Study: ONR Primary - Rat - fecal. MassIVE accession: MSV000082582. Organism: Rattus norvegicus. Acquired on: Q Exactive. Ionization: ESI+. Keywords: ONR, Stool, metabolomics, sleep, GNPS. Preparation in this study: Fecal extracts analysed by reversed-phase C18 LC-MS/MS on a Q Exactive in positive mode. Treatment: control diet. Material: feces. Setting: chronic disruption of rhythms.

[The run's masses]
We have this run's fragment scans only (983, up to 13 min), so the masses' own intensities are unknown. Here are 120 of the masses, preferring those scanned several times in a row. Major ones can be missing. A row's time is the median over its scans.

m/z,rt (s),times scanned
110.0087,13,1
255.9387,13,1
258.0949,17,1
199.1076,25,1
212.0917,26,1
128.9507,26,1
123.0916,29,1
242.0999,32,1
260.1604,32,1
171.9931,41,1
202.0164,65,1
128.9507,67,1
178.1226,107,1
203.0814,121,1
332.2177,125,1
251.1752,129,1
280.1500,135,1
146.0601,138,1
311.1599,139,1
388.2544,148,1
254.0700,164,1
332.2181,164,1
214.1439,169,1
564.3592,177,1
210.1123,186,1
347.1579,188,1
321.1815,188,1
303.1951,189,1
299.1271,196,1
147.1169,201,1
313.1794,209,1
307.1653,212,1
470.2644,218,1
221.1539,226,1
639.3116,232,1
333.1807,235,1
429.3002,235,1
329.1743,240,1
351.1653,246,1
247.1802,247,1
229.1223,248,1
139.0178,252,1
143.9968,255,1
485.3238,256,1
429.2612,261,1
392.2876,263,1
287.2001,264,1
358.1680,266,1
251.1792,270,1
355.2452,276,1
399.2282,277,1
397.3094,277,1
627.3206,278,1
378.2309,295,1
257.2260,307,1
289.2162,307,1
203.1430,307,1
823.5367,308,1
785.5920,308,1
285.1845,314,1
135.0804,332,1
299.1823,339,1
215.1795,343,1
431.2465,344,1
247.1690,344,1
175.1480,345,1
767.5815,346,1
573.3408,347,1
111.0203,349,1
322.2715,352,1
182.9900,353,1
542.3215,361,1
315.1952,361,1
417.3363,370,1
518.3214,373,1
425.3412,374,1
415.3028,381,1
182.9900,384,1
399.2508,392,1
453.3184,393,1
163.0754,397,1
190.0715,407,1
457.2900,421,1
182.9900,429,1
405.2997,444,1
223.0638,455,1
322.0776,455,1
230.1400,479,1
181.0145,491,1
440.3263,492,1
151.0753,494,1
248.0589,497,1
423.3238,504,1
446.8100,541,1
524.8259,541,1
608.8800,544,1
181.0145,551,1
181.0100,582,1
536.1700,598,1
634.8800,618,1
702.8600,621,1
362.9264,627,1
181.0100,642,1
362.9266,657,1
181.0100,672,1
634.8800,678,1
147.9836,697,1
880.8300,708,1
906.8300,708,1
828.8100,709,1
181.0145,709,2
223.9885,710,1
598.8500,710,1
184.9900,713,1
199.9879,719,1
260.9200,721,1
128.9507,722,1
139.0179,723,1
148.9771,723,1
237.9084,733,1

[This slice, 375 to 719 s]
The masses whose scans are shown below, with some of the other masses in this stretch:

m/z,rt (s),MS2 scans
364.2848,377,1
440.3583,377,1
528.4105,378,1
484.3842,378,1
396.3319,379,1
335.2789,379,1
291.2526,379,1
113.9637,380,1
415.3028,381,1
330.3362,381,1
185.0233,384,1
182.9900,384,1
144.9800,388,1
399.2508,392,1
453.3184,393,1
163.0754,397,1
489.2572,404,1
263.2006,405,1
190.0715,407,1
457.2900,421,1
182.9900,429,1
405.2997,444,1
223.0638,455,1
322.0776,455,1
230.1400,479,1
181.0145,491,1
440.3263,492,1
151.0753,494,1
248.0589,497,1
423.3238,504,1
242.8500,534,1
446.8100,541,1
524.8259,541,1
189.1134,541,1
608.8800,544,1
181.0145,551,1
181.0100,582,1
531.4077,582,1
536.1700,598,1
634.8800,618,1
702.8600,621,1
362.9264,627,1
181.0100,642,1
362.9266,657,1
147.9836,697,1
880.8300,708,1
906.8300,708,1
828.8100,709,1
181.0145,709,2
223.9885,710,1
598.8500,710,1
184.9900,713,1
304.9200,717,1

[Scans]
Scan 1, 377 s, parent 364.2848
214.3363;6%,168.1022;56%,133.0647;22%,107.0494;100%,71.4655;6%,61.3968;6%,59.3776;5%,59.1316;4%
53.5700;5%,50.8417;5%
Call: Ion C22H38NO3+, likely [M+H]+ of C22H37NO3; structure open. (p = 0.99).
Peak formulas, by exact mass: 168.1022 C9H14NO2+; 133.0647 C9H9O+; 107.0494 C7H7O+
Ranked candidates for C22H37NO3 [M+H]+: CCCCCCCCCCCCC(=O)NC(CO)Cc1ccc(O)cc1 (in silico): 23%; other: 77%

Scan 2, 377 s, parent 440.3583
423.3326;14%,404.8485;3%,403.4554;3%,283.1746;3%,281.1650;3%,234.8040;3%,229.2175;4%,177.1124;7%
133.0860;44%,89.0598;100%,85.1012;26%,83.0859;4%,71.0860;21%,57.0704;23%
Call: Tentatively CCCCCCCCCCOCCOCCOCCOCCOCCOCCO or a related isomer (C22H46O7, [M+NH4]+). (p = 0.63). Class: Organooxygen compounds.
Peak formulas, by exact mass: 423.3326 C22H47O7+ loss of NH3; 177.1124 C8H17O4+; 133.0860 C6H13O3+; 89.0598 C4H9O2+; 85.1012 C6H13+; 71.0860 C5H11+; 57.0704 C4H9+

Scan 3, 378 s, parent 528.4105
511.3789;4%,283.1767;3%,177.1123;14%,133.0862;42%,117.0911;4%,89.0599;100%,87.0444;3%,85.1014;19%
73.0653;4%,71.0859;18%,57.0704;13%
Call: Likely CCCCCCCCCCOCCOCCOCCOCCOCCOCCOCCOCCO or a close isomer (C26H54O9, [M+NH4]+). (p = 0.71). Class: Organooxygen compounds.
Peak formulas, by exact mass: 177.1123 C8H17O4+; 133.0862 C6H13O3+; 89.0599 C4H9O2+; 85.1014 C6H13+; 73.0653 C4H9O+; 71.0859 C5H11+; 57.0704 C4H9+

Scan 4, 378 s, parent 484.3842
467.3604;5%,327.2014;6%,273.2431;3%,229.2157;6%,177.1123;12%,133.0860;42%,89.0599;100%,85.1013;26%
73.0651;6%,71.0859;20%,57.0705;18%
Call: Tentatively CCCCCCCCCCOCCOCCOCCOCCOCCOCCOCCO or a related isomer (C24H50O8, [M+NH4]+). (p = 0.68).
Peak formulas, by exact mass: 327.2014 C14H31O8+; 229.2157 C14H29O2+; 177.1123 C8H17O4+; 133.0860 C6H13O3+; 89.0599 C4H9O2+; 85.1013 C6H13+; 73.0651 C4H9O+; 71.0859 C5H11+; 57.0705 C4H9+

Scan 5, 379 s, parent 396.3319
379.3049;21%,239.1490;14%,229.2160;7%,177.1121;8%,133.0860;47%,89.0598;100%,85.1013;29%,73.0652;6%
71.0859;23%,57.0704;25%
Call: Tentatively 2-[2-[2-[2-(2-decoxyethoxy)ethoxy]ethoxy]ethoxy]ethanol, CCCCCCCCCCOCCOCCOCCOCCOCCO or a related isomer (C20H42O6, [M+NH4]+). (p = 0.53). Class: Organooxygen compounds.
Peak formulas, by exact mass: 379.3049 C20H43O6+ loss of NH3; 239.1490 C10H23O6+; 177.1121 C8H17O4+; 133.0860 C6H13O3+; 89.0598 C4H9O2+; 85.1013 C6H13+; 73.0652 C4H9O+; 71.0859 C5H11+; 57.0704 C4H9+

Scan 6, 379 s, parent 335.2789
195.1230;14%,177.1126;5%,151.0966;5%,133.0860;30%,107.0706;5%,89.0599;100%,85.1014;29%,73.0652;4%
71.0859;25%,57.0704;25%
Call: Tentatively 2-[2-[2-(2-decoxyethoxy)ethoxy]ethoxy]ethanol, CCCCCCCCCCOCCOCCOCCOCCO or a related isomer (C18H38O5, [M+H]+). (p = 0.70). Class: Organooxygen compounds.
Peak formulas, by exact mass: 195.1230 C8H19O5+; 151.0966 C6H15O4+; 107.0706 C4H11O3+; 85.1014 C6H13+; 71.0859 C5H11+; 57.0704 C4H9+

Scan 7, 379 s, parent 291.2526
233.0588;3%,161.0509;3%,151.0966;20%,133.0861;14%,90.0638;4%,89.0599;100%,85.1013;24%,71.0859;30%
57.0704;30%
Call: Likely 2-[2-(2-decoxyethoxy)ethoxy]ethanol, CCCCCCCCCCOCCOCCOCCO or a close isomer (C16H34O4, [M+H]+). (p = 0.73). Class: Organooxygen compounds.
Peak formulas, by exact mass: 151.0966 C6H15O4+; 85.1013 C6H13+; 71.0859 C5H11+; 57.0704 C4H9+

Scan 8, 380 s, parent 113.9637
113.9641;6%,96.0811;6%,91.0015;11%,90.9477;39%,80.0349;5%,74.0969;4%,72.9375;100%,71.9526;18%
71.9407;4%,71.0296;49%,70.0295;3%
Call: Likely iron adduct ion: FeC2H4NO+. (p = 0.97)

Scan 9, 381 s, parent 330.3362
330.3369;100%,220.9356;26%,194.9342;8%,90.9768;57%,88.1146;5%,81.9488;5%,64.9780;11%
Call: Best ion formula, uncertain: C20H44NO2+. This scan alone may not settle the call.

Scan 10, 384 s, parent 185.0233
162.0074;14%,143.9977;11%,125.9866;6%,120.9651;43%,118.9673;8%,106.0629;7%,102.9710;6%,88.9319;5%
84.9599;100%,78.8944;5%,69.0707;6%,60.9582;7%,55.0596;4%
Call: Reads as inorganic or metal-containing ion. (p = 0.80)

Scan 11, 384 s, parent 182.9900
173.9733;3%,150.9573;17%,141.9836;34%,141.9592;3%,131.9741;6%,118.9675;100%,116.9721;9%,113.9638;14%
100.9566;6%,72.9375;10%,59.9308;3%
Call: Reads as inorganic or metal-containing ion. (p = 0.80)

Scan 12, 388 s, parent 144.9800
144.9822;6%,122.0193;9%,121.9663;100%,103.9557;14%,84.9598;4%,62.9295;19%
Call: Reads as inorganic or metal-containing ion. (p = 0.80)

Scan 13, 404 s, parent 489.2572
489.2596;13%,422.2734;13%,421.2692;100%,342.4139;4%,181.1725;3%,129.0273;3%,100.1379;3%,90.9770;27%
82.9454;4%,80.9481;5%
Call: Formula candidates: C30H37N2O2S+, score 0.09. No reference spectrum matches.

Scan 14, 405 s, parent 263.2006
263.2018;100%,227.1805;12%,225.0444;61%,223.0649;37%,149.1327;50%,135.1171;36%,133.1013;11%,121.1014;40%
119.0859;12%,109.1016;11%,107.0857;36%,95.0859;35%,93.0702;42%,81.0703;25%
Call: Composition C17H27O2+; not identified further. (p = 0.98).
Peak formulas, by exact mass: 263.2018 precursor; 227.1805 C17H23+ loss of 2 H2O; 149.1327 C11H17+; 135.1171 C10H15+; 133.1013 C10H13+; 121.1014 C9H13+; 119.0859 C9H11+; 109.1016 C8H13+; 107.0857 C8H11+; 95.0859 C7H11+; 93.0702 C7H9+; 81.0703 C6H9+

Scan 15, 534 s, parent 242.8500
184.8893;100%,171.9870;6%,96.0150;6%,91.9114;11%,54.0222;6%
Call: Reads as inorganic or metal-containing ion. (p = 0.65)

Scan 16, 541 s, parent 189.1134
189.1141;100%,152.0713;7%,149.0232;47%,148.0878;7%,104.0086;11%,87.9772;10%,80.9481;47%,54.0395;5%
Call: Composition C10H13N4+; not identified further. This scan alone may not settle the call. Some main peaks are unassigned, so the spectrum may be mixed.

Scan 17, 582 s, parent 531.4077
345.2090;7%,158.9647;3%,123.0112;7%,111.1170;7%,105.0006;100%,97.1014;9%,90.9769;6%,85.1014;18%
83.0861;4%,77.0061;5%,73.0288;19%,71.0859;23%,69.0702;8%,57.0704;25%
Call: Likely CCCCCCCCCCCCOC(=O)CCSCCC(=O)OCCCCCCC(O)CCCCC or a close isomer (C30H58O5S, [M+H]+). (p = 0.87). Class: Carboxylic acids and derivatives.
Peak formulas, by exact mass: 345.2090 C18H33O4S+; 123.0112 C3H7O3S+; 111.1170 C8H15+; 105.0006 C3H5O2S+; 97.1014 C7H13+; 85.1014 C6H13+; 77.0061 C2H5OS+; 73.0288 C3H5O2+; 71.0859 C5H11+; 69.0702 C5H9+; 57.0704 C4H9+

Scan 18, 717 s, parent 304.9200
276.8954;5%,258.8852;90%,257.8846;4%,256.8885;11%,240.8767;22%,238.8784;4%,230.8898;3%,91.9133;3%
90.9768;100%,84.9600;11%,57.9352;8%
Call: Reads as inorganic or metal-containing ion. (p = 0.80)

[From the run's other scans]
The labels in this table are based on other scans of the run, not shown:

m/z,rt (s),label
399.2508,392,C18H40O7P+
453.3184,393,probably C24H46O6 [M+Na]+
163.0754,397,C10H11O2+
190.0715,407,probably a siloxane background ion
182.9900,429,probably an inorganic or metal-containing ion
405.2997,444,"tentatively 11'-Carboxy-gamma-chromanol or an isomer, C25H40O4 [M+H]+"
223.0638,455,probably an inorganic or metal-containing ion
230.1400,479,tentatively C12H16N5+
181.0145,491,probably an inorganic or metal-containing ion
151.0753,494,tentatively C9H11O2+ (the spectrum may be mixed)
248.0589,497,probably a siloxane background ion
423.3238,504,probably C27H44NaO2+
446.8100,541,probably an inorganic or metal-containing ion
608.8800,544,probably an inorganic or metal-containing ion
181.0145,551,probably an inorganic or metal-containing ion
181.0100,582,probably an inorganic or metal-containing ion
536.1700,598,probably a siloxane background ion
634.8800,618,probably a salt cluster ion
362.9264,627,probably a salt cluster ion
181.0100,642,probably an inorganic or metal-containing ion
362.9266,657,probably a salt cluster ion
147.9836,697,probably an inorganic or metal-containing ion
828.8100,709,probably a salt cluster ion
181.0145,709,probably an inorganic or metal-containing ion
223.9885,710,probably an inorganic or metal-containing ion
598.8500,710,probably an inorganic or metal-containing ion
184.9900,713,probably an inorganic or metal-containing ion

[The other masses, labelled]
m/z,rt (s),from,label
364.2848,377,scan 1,probably C22H37NO3 [M+H]+
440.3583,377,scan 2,"tentatively CCCCCCCCCCOCCOCCOCCOCCOCCOCCO or an isomer, C22H46O7 [M+NH4]+, usually a lab contaminant"
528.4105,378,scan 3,"likely CCCCCCCCCCOCCOCCOCCOCCOCCOCCOCCOCCO or an isomer, C26H54O9 [M+NH4]+, usually a lab contaminant"
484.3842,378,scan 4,"tentatively CCCCCCCCCCOCCOCCOCCOCCOCCOCCOCCO or an isomer, C24H50O8 [M+NH4]+, usually a lab contaminant"
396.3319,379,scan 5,"tentatively 2-[2-[2-[2-(2-decoxyethoxy)ethoxy]ethoxy]ethoxy]ethanol or an isomer, C20H42O6 [M+NH4]+, usually a lab contaminant"
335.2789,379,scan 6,"tentatively 2-[2-[2-(2-decoxyethoxy)ethoxy]ethoxy]ethanol or an isomer, C18H38O5 [M+H]+, usually a lab contaminant"
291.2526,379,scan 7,"likely 2-[2-(2-decoxyethoxy)ethoxy]ethanol or an isomer, C16H34O4 [M+H]+, usually a lab contaminant"
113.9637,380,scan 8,probably an iron adduct ion
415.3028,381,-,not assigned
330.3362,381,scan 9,tentatively C20H44NO2+
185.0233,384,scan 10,probably an inorganic or metal-containing ion
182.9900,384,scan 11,probably an inorganic or metal-containing ion
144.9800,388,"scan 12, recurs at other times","probably an inorganic or metal-containing ion (perhaps background, or a peak's tail)"
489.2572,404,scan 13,not assigned
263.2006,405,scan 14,C17H27O2+
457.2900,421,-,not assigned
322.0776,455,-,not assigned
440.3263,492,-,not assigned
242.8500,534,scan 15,probably an inorganic or metal-containing ion
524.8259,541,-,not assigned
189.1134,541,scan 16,probably C10H13N4+ (the spectrum may be mixed)
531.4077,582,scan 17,"likely CCCCCCCCCCCCOC(=O)CCSCCC(=O)OCCCCCCC(O)CCCCC or an isomer, C30H58O5S [M+H]+, usually a lab contaminant"
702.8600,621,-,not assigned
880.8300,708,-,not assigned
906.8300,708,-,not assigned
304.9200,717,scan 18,probably an inorganic or metal-containing ion